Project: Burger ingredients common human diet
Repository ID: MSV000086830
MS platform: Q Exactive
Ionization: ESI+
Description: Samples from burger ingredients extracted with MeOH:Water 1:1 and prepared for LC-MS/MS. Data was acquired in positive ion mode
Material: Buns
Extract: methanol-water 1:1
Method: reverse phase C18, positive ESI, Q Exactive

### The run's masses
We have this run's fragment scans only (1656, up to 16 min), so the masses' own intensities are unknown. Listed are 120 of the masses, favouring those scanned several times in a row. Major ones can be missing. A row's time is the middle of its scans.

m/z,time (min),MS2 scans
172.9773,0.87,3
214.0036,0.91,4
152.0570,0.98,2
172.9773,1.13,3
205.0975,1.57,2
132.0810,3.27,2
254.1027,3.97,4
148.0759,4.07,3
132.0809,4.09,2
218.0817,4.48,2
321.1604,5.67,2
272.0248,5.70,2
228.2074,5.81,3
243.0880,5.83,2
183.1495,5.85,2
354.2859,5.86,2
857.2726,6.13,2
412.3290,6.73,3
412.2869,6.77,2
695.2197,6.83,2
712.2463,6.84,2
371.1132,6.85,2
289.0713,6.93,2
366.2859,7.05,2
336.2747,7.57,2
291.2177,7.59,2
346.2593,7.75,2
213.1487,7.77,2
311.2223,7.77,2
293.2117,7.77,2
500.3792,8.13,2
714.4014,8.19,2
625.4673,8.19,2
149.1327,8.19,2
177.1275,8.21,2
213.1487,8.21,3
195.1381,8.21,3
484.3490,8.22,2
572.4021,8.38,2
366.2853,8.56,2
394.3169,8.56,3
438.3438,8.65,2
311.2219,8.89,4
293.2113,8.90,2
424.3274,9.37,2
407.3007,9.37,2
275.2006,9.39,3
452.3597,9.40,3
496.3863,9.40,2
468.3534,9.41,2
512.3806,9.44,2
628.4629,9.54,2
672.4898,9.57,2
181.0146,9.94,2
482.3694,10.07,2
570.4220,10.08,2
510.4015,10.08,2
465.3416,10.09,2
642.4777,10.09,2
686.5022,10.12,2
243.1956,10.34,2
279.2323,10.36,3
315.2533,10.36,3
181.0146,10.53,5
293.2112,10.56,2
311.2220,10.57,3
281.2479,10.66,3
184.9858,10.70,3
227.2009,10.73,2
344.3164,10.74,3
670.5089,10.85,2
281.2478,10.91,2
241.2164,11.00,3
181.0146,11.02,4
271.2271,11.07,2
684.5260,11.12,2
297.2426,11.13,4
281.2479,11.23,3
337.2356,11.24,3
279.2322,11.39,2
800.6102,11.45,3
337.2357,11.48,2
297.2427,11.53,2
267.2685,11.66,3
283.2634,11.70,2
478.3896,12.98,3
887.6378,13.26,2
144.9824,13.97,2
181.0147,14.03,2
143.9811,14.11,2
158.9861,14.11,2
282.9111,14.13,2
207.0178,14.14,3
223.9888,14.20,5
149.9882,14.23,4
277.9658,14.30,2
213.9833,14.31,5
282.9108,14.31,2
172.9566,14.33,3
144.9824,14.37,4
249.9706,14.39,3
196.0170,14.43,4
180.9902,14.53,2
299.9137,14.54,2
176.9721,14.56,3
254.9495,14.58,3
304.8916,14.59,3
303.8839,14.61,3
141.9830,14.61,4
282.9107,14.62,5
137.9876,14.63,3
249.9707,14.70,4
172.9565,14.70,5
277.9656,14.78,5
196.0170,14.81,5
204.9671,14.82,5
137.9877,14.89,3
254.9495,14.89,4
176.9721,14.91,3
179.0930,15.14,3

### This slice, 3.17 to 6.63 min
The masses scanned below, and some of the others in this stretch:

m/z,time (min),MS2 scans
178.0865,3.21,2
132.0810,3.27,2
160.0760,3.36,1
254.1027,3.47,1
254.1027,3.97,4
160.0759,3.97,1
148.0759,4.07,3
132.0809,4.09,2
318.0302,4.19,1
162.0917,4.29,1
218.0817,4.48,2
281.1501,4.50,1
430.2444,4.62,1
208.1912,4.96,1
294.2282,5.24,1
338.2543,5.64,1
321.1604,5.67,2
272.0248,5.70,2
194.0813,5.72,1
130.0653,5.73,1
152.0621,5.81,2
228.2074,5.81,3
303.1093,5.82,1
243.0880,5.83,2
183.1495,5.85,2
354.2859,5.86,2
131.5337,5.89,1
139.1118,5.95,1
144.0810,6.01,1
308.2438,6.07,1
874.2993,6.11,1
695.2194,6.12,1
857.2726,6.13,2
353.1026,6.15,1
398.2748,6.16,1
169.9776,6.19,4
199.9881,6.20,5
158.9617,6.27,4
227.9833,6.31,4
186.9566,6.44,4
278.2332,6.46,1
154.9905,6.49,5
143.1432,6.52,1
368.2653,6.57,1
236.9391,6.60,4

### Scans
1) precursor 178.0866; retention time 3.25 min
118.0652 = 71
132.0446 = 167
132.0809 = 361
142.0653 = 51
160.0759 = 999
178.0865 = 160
C10H12NO2+; most likely C10H11NO2 as [M+H]+. No structure assigned. Confidence 0.90.
Candidates for C10H11NO2 [M+H]+, with the chance of each:
3-(2-hydroxyethyl)-1,3-dihydroindol-2-one, O=C1Nc2ccccc2C1CCO: 9%
3-hydroxy-1,3,4,5-tetrahydro-1-benzazepin-2-one, O=C1Nc2ccccc2CCC1O: 8%
3a-Hydroxyfuroindoline, OC12CCOC1Nc1ccccc12: 4%
CC1c2ccccc2NC(=O)C1O (in silico): 3%
other: 76%
Peak assignments:
118.0652 = C8H8N+
132.0446 = C8H6NO+
132.0809 = C9H10N+
142.0653 = C10H8N+
160.0759 = C10H10NO+
178.0865 = precursor

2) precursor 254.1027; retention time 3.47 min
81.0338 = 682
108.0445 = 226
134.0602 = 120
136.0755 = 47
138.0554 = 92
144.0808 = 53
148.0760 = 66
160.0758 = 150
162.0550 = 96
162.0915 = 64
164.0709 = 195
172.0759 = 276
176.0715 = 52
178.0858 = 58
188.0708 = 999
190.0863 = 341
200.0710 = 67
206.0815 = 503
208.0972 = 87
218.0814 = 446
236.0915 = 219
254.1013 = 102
C12H16NO5+; most likely C12H15NO5 as [M+H]+. No structure assigned. Confidence 0.71.
Candidates for C12H15NO5 [M+H]+, with the chance of each:
O=Cc1ccc2n1CC1(CC(O)C(CO)O1)OC2: 27%
O=Cc1ccc2n1CC1(CC(O)C(O)CO1)OC2: 15%
O=Cc1ccc2n1CC1(CC2)OC(O)C(CO)O1: 5%
other: 53%
Peak assignments:
81.0338 = C5H5O+
108.0445 = C6H6NO+
134.0602 = C8H8NO+
136.0755 = C8H10NO+
138.0554 = C7H8NO2+
144.0808 = C10H10N+
148.0760 = C9H10NO+
160.0758 = C10H10NO+
162.0550 = C9H8NO2+
162.0915 = C10H12NO+
164.0709 = C9H10NO2+
172.0759 = C11H10NO+
176.0715 = C10H10NO2+
178.0858 = C10H12NO2+
188.0708 = C11H10NO2+
190.0863 = C11H12NO2+
200.0710 = C12H10NO2+
206.0815 = C11H12NO3+
208.0972 = C11H14NO3+
218.0814 = C12H12NO3+
236.0915 = C12H14NO4+
254.1013 = precursor

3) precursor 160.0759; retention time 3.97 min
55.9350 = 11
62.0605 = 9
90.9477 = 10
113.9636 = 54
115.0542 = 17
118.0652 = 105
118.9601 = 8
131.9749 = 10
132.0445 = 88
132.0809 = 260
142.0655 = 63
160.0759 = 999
Ion formula C10H10NO+; adduct and structure open. Confidence 1.00.
Peak assignments:
115.0542 = C9H7+
118.0652 = C8H8N+
132.0445 = C8H6NO+
132.0809 = C9H10N+
142.0655 = C10H8N+
160.0759 = precursor

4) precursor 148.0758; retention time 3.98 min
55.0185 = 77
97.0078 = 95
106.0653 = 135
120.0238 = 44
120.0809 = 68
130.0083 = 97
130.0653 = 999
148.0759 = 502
C9H10NO+; most likely C9H9NO as [M+H]+. No structure assigned. Confidence 0.75.
Peak assignments:
55.0185 = C3H3O+
106.0653 = C7H8N+
120.0809 = C8H10N+
130.0653 = C9H8N+
148.0759 = precursor

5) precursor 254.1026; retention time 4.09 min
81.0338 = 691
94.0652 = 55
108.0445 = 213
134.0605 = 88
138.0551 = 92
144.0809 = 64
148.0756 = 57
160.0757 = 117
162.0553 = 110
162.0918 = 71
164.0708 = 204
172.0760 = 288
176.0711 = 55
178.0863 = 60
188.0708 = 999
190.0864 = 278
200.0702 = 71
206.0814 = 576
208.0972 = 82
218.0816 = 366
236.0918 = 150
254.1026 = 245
C12H16NO5+; most likely C12H15NO5 as [M+H]+. No structure assigned. Confidence 0.71.
Candidates for C12H15NO5 [M+H]+, with the chance of each:
O=Cc1ccc2n1CC1(CC(O)C(CO)O1)OC2: 27%
O=Cc1ccc2n1CC1(CC(O)C(O)CO1)OC2: 15%
O=Cc1ccc2n1CC1(CC2)OC(O)C(CO)O1: 5%
other: 53%
Peak assignments:
81.0338 = C5H5O+
94.0652 = C6H8N+
108.0445 = C6H6NO+
134.0605 = C8H8NO+
138.0551 = C7H8NO2+
144.0809 = C10H10N+
148.0756 = C9H10NO+
160.0757 = C10H10NO+
162.0553 = C9H8NO2+
162.0918 = C10H12NO+
164.0708 = C9H10NO2+
172.0760 = C11H10NO+
176.0711 = C10H10NO2+
178.0863 = C10H12NO2+
188.0708 = C11H10NO2+
190.0864 = C11H12NO2+
200.0702 = C12H10NO2+
206.0814 = C11H12NO3+
208.0972 = C11H14NO3+
218.0816 = C12H12NO3+
236.0918 = C12H14NO4+
254.1026 = precursor

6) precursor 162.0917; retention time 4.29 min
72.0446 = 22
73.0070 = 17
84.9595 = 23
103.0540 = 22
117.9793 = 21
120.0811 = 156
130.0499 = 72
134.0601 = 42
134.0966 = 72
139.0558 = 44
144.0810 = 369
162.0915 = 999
C10H12NO+; most likely C10H11NO as [M+H]+. No structure assigned. Confidence 0.79.
Peak assignments:
72.0446 = C3H6NO+
103.0540 = C8H7+
120.0811 = C8H10N+
134.0601 = C8H8NO+
134.0966 = C9H12N+
144.0810 = C10H10N+
162.0915 = precursor

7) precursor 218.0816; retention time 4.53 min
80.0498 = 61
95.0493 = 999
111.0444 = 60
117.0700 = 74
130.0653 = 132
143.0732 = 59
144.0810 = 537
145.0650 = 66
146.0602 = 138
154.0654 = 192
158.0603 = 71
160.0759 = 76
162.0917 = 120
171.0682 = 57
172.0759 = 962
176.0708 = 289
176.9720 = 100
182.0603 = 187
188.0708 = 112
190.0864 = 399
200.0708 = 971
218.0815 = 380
Ion formula C12H12NO3+; adduct and structure open. Confidence 0.99.
Peak assignments:
80.0498 = C5H6N+
95.0493 = C6H7O+
111.0444 = C6H7O2+
117.0700 = C9H9+
130.0653 = C9H8N+
144.0810 = C10H10N+
145.0650 = C10H9O+
146.0602 = C9H8NO+
154.0654 = C11H8N+
158.0603 = C10H8NO+
160.0759 = C10H10NO+
162.0917 = C10H12NO+
172.0759 = C11H10NO+
176.0708 = C10H10NO2+
182.0603 = C12H8NO+
188.0708 = C11H10NO2+
190.0864 = C11H12NO2+
200.0708 = C12H10NO2+
218.0815 = precursor

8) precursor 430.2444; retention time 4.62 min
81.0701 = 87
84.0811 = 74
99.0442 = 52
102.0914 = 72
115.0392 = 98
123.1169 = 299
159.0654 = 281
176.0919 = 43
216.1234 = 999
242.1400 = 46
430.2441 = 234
Ion formula C21H36NO8+; adduct and structure open. Confidence 0.99.
Peak assignments:
81.0701 = C6H9+
84.0811 = C5H10N+
99.0442 = C5H7O2+
102.0914 = C5H12NO+
115.0392 = C5H7O3+
123.1169 = C9H15+
159.0654 = C7H11O4+
176.0919 = C7H14NO4+
216.1234 = C10H18NO4+
242.1400 = C12H20NO4+
430.2441 = precursor

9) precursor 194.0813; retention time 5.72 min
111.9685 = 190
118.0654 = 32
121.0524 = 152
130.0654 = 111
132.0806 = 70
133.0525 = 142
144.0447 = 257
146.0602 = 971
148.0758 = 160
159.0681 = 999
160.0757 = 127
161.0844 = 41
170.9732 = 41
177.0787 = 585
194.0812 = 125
C10H12NO3+; most likely C10H11NO3 as [M+H]+. No structure assigned. Confidence 0.73.
Peak assignments:
121.0524 = C7H7NO+•
130.0654 = C9H8N+
132.0806 = C9H10N+
133.0525 = C8H7NO+•
144.0447 = C9H6NO+
146.0602 = C9H8NO+
148.0758 = C9H10NO+
159.0681 = C10H9NO+•
177.0787 = C10H11NO2+•
194.0812 = precursor

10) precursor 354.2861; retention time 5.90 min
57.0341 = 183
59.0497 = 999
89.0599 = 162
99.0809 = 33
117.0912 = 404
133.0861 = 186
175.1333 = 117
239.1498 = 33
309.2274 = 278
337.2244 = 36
C17H40NO6+; most likely C17H36O6 as [M+NH4]+. No structure assigned. Confidence 0.94.
Candidates for C17H36O6 [M+NH4]+, with the chance of each:
CCOCC(C)OCC(C)OCC(C)OCC(C)OCC(C)O: 46%
CCOC(C)COC(C)COC(C)COC(C)COC(C)CO: 29%
other: 25%
Peak assignments:
57.0341 = C3H5O+
59.0497 = C3H7O+
89.0599 = C4H9O2+
117.0912 = C6H13O2+
133.0861 = C6H13O3+
175.1333 = C9H19O3+
309.2274 = C15H33O6+

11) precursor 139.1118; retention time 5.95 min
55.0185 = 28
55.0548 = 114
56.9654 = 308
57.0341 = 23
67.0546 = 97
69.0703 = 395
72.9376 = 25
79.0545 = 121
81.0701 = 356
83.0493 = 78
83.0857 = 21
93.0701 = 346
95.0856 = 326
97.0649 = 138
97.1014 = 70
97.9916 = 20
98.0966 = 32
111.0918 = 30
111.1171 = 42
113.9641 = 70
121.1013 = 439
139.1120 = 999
Ion formula C9H15O+; adduct and structure open. Confidence 1.00.
Peak assignments:
55.0185 = C3H3O+
55.0548 = C4H7+
57.0341 = C3H5O+
67.0546 = C5H7+
69.0703 = C5H9+
79.0545 = C6H7+
81.0701 = C6H9+
83.0493 = C5H7O+
83.0857 = C6H11+
93.0701 = C7H9+
95.0856 = C7H11+
97.0649 = C6H9O+
97.1014 = C7H13+
111.1171 = C8H15+
121.1013 = C9H13+
139.1120 = precursor

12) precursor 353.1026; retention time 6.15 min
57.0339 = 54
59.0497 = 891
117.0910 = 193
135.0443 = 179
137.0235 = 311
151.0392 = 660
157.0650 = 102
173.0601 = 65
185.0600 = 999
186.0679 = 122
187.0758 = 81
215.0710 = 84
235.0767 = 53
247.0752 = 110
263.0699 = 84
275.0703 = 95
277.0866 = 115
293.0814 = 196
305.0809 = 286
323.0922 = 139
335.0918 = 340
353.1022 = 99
Ion formula C20H17O6+; adduct and structure open. Confidence 1.00.
Peak assignments:
57.0339 = C3H5O+
59.0497 = C3H7O+
135.0443 = C8H7O2+
137.0235 = C7H5O3+
151.0392 = C8H7O3+
157.0650 = C11H9O+
173.0601 = C11H9O2+
185.0600 = C12H9O2+
186.0679 = C12H10O2+•
187.0758 = C12H11O2+
215.0710 = C13H11O3+
235.0767 = C16H11O2+
247.0752 = C17H11O2+
263.0699 = C17H11O3+
275.0703 = C18H11O3+
277.0866 = C18H13O3+
293.0814 = C18H13O4+
305.0809 = C19H13O4+
323.0922 = C19H15O5+
335.0918 = C20H15O5+
353.1022 = precursor

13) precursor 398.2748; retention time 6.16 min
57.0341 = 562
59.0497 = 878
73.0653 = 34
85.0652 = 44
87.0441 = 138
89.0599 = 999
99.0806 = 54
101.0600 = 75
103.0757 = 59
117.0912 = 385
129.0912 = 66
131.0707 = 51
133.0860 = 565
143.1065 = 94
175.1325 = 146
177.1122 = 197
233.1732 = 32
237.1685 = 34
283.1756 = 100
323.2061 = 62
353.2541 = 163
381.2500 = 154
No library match. Tentative formulas, best first: C18H40NO8+ 0.87. The first would be C18H36O8 as [M+NH4]+. Under C18H40NO8+: peaks explained: 381.2500 C18H37O8+, 353.2541 C17H37O7+, 323.2061 C15H31O7+, 283.1756 C12H27O7+, 177.1122 C8H17O4+, 175.1325 C9H19O3+, 143.1065 C8H15O2+, 133.0860 C6H13O3+, 131.0707 C6H11O3+, 129.0912 C7H13O2+, 117.0912 C6H13O2+, 103.0757 C5H11O2+, 101.0600 C5H9O2+, 99.0806 C6H11O+, 89.0599 C4H9O2+, 87.0441 C4H7O2+, 85.0652 C5H9O+, 59.0497 C3H7O+, 57.0341 C3H5O+. Losses from the precursor: CH3NO to 353.2541.

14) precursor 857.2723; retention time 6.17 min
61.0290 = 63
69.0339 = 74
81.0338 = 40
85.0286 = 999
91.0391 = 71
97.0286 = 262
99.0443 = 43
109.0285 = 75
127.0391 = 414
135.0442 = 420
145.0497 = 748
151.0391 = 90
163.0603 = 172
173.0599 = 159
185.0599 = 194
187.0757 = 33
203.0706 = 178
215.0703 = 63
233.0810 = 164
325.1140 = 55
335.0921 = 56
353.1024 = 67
[M+H]+ of C38H48O22; a weak lead is OCC1OC(OCC2OC(Oc3cc4c(cc3C3OCC5C(c6ccc7c(c6)OCO7)OCC35)OCO4)C(OC3OC(CO)C(O)C(O)C3O)C(O)C2O)C(O)C(O)C1O or something close to it. Confidence 0.52.
Candidates for C38H48O22 [M+H]+, with the chance of each:
OCC1OC(OCC2OC(Oc3cc4c(cc3C3OCC5C(c6ccc7c(c6)OCO7)OCC35)OCO4)C(OC3OC(CO)C(O)C(O)C3O)C(O)C2O)C(O)C(O)C1O: 28%
OCC1OC(OCC2OC(Oc3cc4c(cc3C3OCC5C(c6ccc7c(c6)OCO7)OCC35)OCO4)C(O)C(OC3OC(CO)C(O)C(O)C3O)C2O)C(O)C(O)C1O: 12%
OCC1OC(OCC2OC(OCC3OC(Oc4cc5c(cc4C4OCC6C(c7ccc8c(c7)OCO8)OCC46)OCO5)C(O)C(O)C3O)C(O)C(O)C2O)C(O)C(O)C1O: 7%
other: 53%
Peak assignments:
61.0290 = C2H5O2+
69.0339 = C4H5O+
81.0338 = C5H5O+
85.0286 = C4H5O2+
91.0391 = C3H7O3+
97.0286 = C5H5O2+
99.0443 = C5H7O2+
109.0285 = C6H5O2+
127.0391 = C6H7O3+
135.0442 = C8H7O2+
145.0497 = C6H9O4+
151.0391 = C8H7O3+
163.0603 = C6H11O5+
173.0599 = C11H9O2+
185.0599 = C12H9O2+
203.0706 = C12H11O3+
215.0703 = C13H11O3+
233.0810 = C13H13O4+
325.1140 = C12H21O10+
335.0921 = C20H15O5+
353.1024 = C20H17O6+

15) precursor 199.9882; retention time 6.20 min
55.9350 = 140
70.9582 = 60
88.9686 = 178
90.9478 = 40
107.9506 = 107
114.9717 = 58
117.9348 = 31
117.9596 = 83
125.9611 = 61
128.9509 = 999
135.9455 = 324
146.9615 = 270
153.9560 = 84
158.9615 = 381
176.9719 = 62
Reads as inorganic or metal-containing ion. Confidence 0.80.

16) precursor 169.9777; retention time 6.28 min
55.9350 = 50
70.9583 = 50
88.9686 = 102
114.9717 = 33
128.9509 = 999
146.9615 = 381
Reads as inorganic or metal-containing ion. Confidence 0.80.

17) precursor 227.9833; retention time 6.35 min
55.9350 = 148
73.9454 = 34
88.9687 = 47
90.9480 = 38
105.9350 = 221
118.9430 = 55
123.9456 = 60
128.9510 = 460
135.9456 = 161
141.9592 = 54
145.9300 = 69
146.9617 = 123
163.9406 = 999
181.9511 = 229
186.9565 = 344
Reads as inorganic or metal-containing ion. Confidence 0.80.

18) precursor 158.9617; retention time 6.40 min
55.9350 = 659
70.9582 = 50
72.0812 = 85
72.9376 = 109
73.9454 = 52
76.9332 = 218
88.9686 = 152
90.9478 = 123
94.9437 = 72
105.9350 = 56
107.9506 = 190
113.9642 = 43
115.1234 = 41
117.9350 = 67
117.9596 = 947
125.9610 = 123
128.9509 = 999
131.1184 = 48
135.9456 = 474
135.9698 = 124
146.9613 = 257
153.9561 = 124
Reads as salt cluster ion. Confidence 0.80.

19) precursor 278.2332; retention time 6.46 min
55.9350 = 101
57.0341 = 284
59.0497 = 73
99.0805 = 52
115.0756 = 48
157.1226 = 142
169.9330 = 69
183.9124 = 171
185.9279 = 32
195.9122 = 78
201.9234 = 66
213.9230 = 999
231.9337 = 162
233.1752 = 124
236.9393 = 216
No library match. Formula: undetermined. Losses from the precursor: C2H7N to 233.1752. Fragments with one fitting formula: 59.0497 C3H7O+, 57.0341 C3H5O+.

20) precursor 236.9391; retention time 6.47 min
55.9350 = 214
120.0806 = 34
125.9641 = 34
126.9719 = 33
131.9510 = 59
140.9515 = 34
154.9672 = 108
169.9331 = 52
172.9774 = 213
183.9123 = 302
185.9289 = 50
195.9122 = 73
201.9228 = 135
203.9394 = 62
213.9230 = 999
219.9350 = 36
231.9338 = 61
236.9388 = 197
Reads as inorganic or metal-containing ion. Confidence 0.80.

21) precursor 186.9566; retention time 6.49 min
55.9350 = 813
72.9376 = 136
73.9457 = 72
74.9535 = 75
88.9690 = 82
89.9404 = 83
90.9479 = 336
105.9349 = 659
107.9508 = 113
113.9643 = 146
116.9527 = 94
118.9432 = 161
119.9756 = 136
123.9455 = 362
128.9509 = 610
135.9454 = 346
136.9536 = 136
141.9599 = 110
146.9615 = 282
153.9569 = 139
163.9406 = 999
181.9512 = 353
Reads as inorganic or metal-containing ion. Confidence 0.80.

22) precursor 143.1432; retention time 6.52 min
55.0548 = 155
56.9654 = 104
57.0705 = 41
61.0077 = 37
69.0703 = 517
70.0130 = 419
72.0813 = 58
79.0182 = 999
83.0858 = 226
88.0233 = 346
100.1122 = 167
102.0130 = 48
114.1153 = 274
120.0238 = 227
C9H19O+; most likely C9H18O as [M+H]+. No structure assigned. Much of the strong signal is not assigned to this ion.

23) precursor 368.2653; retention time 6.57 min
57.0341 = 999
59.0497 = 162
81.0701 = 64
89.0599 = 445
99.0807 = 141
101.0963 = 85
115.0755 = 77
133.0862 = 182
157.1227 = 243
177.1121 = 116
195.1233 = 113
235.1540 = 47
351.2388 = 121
C17H38NO7+; most likely C17H34O7 as [M+NH4]+. No structure assigned. Confidence 0.96. Likely class: Organooxygen compounds.
Candidates for C17H34O7 [M+NH4]+, with the chance of each:
C=CCOCC(C)OCC(C)OCCOCCOCCOCCO (in silico): 18%
other: 82%
Peak assignments:
57.0341 = C3H5O+
59.0497 = C3H7O+
81.0701 = C6H9+
89.0599 = C4H9O2+
99.0807 = C6H11O+
101.0963 = C6H13O+
115.0755 = C6H11O2+
133.0862 = C6H13O3+
157.1227 = C9H17O2+
177.1121 = C8H17O4+
195.1233 = C8H19O5+
235.1540 = C11H23O5+
351.2388 = C17H35O7+

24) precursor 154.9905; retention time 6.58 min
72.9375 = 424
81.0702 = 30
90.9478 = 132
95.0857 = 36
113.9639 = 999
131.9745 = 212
Reads as inorganic or metal-containing ion. Confidence 0.80.

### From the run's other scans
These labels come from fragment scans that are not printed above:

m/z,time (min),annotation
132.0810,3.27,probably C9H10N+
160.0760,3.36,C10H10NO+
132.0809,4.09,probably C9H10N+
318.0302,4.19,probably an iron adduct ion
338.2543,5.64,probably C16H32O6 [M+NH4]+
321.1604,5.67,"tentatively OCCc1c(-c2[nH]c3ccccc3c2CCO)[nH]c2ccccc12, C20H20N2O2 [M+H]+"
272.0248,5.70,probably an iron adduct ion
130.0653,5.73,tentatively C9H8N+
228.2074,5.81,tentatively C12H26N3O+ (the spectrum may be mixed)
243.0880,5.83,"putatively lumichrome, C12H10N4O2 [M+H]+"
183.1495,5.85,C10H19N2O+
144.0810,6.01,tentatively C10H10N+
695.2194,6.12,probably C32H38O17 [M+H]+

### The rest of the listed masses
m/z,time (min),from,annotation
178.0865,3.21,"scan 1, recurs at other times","probably C10H11NO2 [M+H]+ (perhaps background, or a peak's tail)"
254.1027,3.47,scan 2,probably C12H15NO5 [M+H]+
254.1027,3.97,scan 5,probably C12H15NO5 [M+H]+
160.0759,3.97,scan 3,C10H10NO+
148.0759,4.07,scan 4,probably C9H9NO [M+H]+
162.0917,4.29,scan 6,probably C10H11NO [M+H]+
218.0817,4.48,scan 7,C12H12NO3+
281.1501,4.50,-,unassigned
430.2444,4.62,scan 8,C21H36NO8+
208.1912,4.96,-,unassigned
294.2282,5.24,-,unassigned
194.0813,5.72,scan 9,probably C10H11NO3 [M+H]+
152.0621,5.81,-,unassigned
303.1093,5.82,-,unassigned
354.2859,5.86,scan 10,probably C17H36O6 [M+NH4]+
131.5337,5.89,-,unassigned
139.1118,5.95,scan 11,C9H15O+
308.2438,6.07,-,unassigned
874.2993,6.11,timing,probably [M+NH4]+ of the molecule that gives 857.2726 (C38H48O22)
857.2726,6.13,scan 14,"tentatively OCC1OC(OCC2OC(Oc3cc4c(cc3C3OCC5C(c6ccc7c(c6)OCO7)OCC35)OCO4)C(OC3OC(CO)C(O)C(O)C3O)C(O)C2O)C(O)C(O)C1O or an isomer, C38H48O22 [M+H]+"
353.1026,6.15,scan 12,C20H17O6+
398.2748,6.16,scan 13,unassigned
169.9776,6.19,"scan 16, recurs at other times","probably an inorganic or metal-containing ion (perhaps background, or a peak's tail)"
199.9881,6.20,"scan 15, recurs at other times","probably an inorganic or metal-containing ion (perhaps background, or a peak's tail)"
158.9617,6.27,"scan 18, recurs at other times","probably a salt cluster ion (perhaps background, or a peak's tail)"
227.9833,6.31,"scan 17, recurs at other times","probably an inorganic or metal-containing ion (perhaps background, or a peak's tail)"
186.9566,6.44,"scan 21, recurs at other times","probably an inorganic or metal-containing ion (perhaps background, or a peak's tail)"
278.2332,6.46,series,"probably a PEG-type polymer or detergent, one of a series with steps of C2H4O"
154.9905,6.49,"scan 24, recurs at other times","probably an inorganic or metal-containing ion (perhaps background, or a peak's tail)"
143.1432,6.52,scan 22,probably C9H18O [M+H]+ (the spectrum may be mixed)
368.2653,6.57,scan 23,probably C17H34O7 [M+NH4]+
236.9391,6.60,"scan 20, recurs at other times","probably an inorganic or metal-containing ion (perhaps background, or a peak's tail)"

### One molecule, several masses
- At 6.13 min, 2 masses probably come from one molecule, tentatively OCC1OC(OCC2OC(Oc3cc4c(cc3C3OCC5C(c6ccc7c(c6)OCO7)OCC35)OCO4)C(OC3OC(CO)C(O)C(O)C3O)C(O)C2O)C(O)C(O)C1O or an isomer (C38H48O22): 857.2726 [M+H]+ and 874.2993 [M+NH4]+.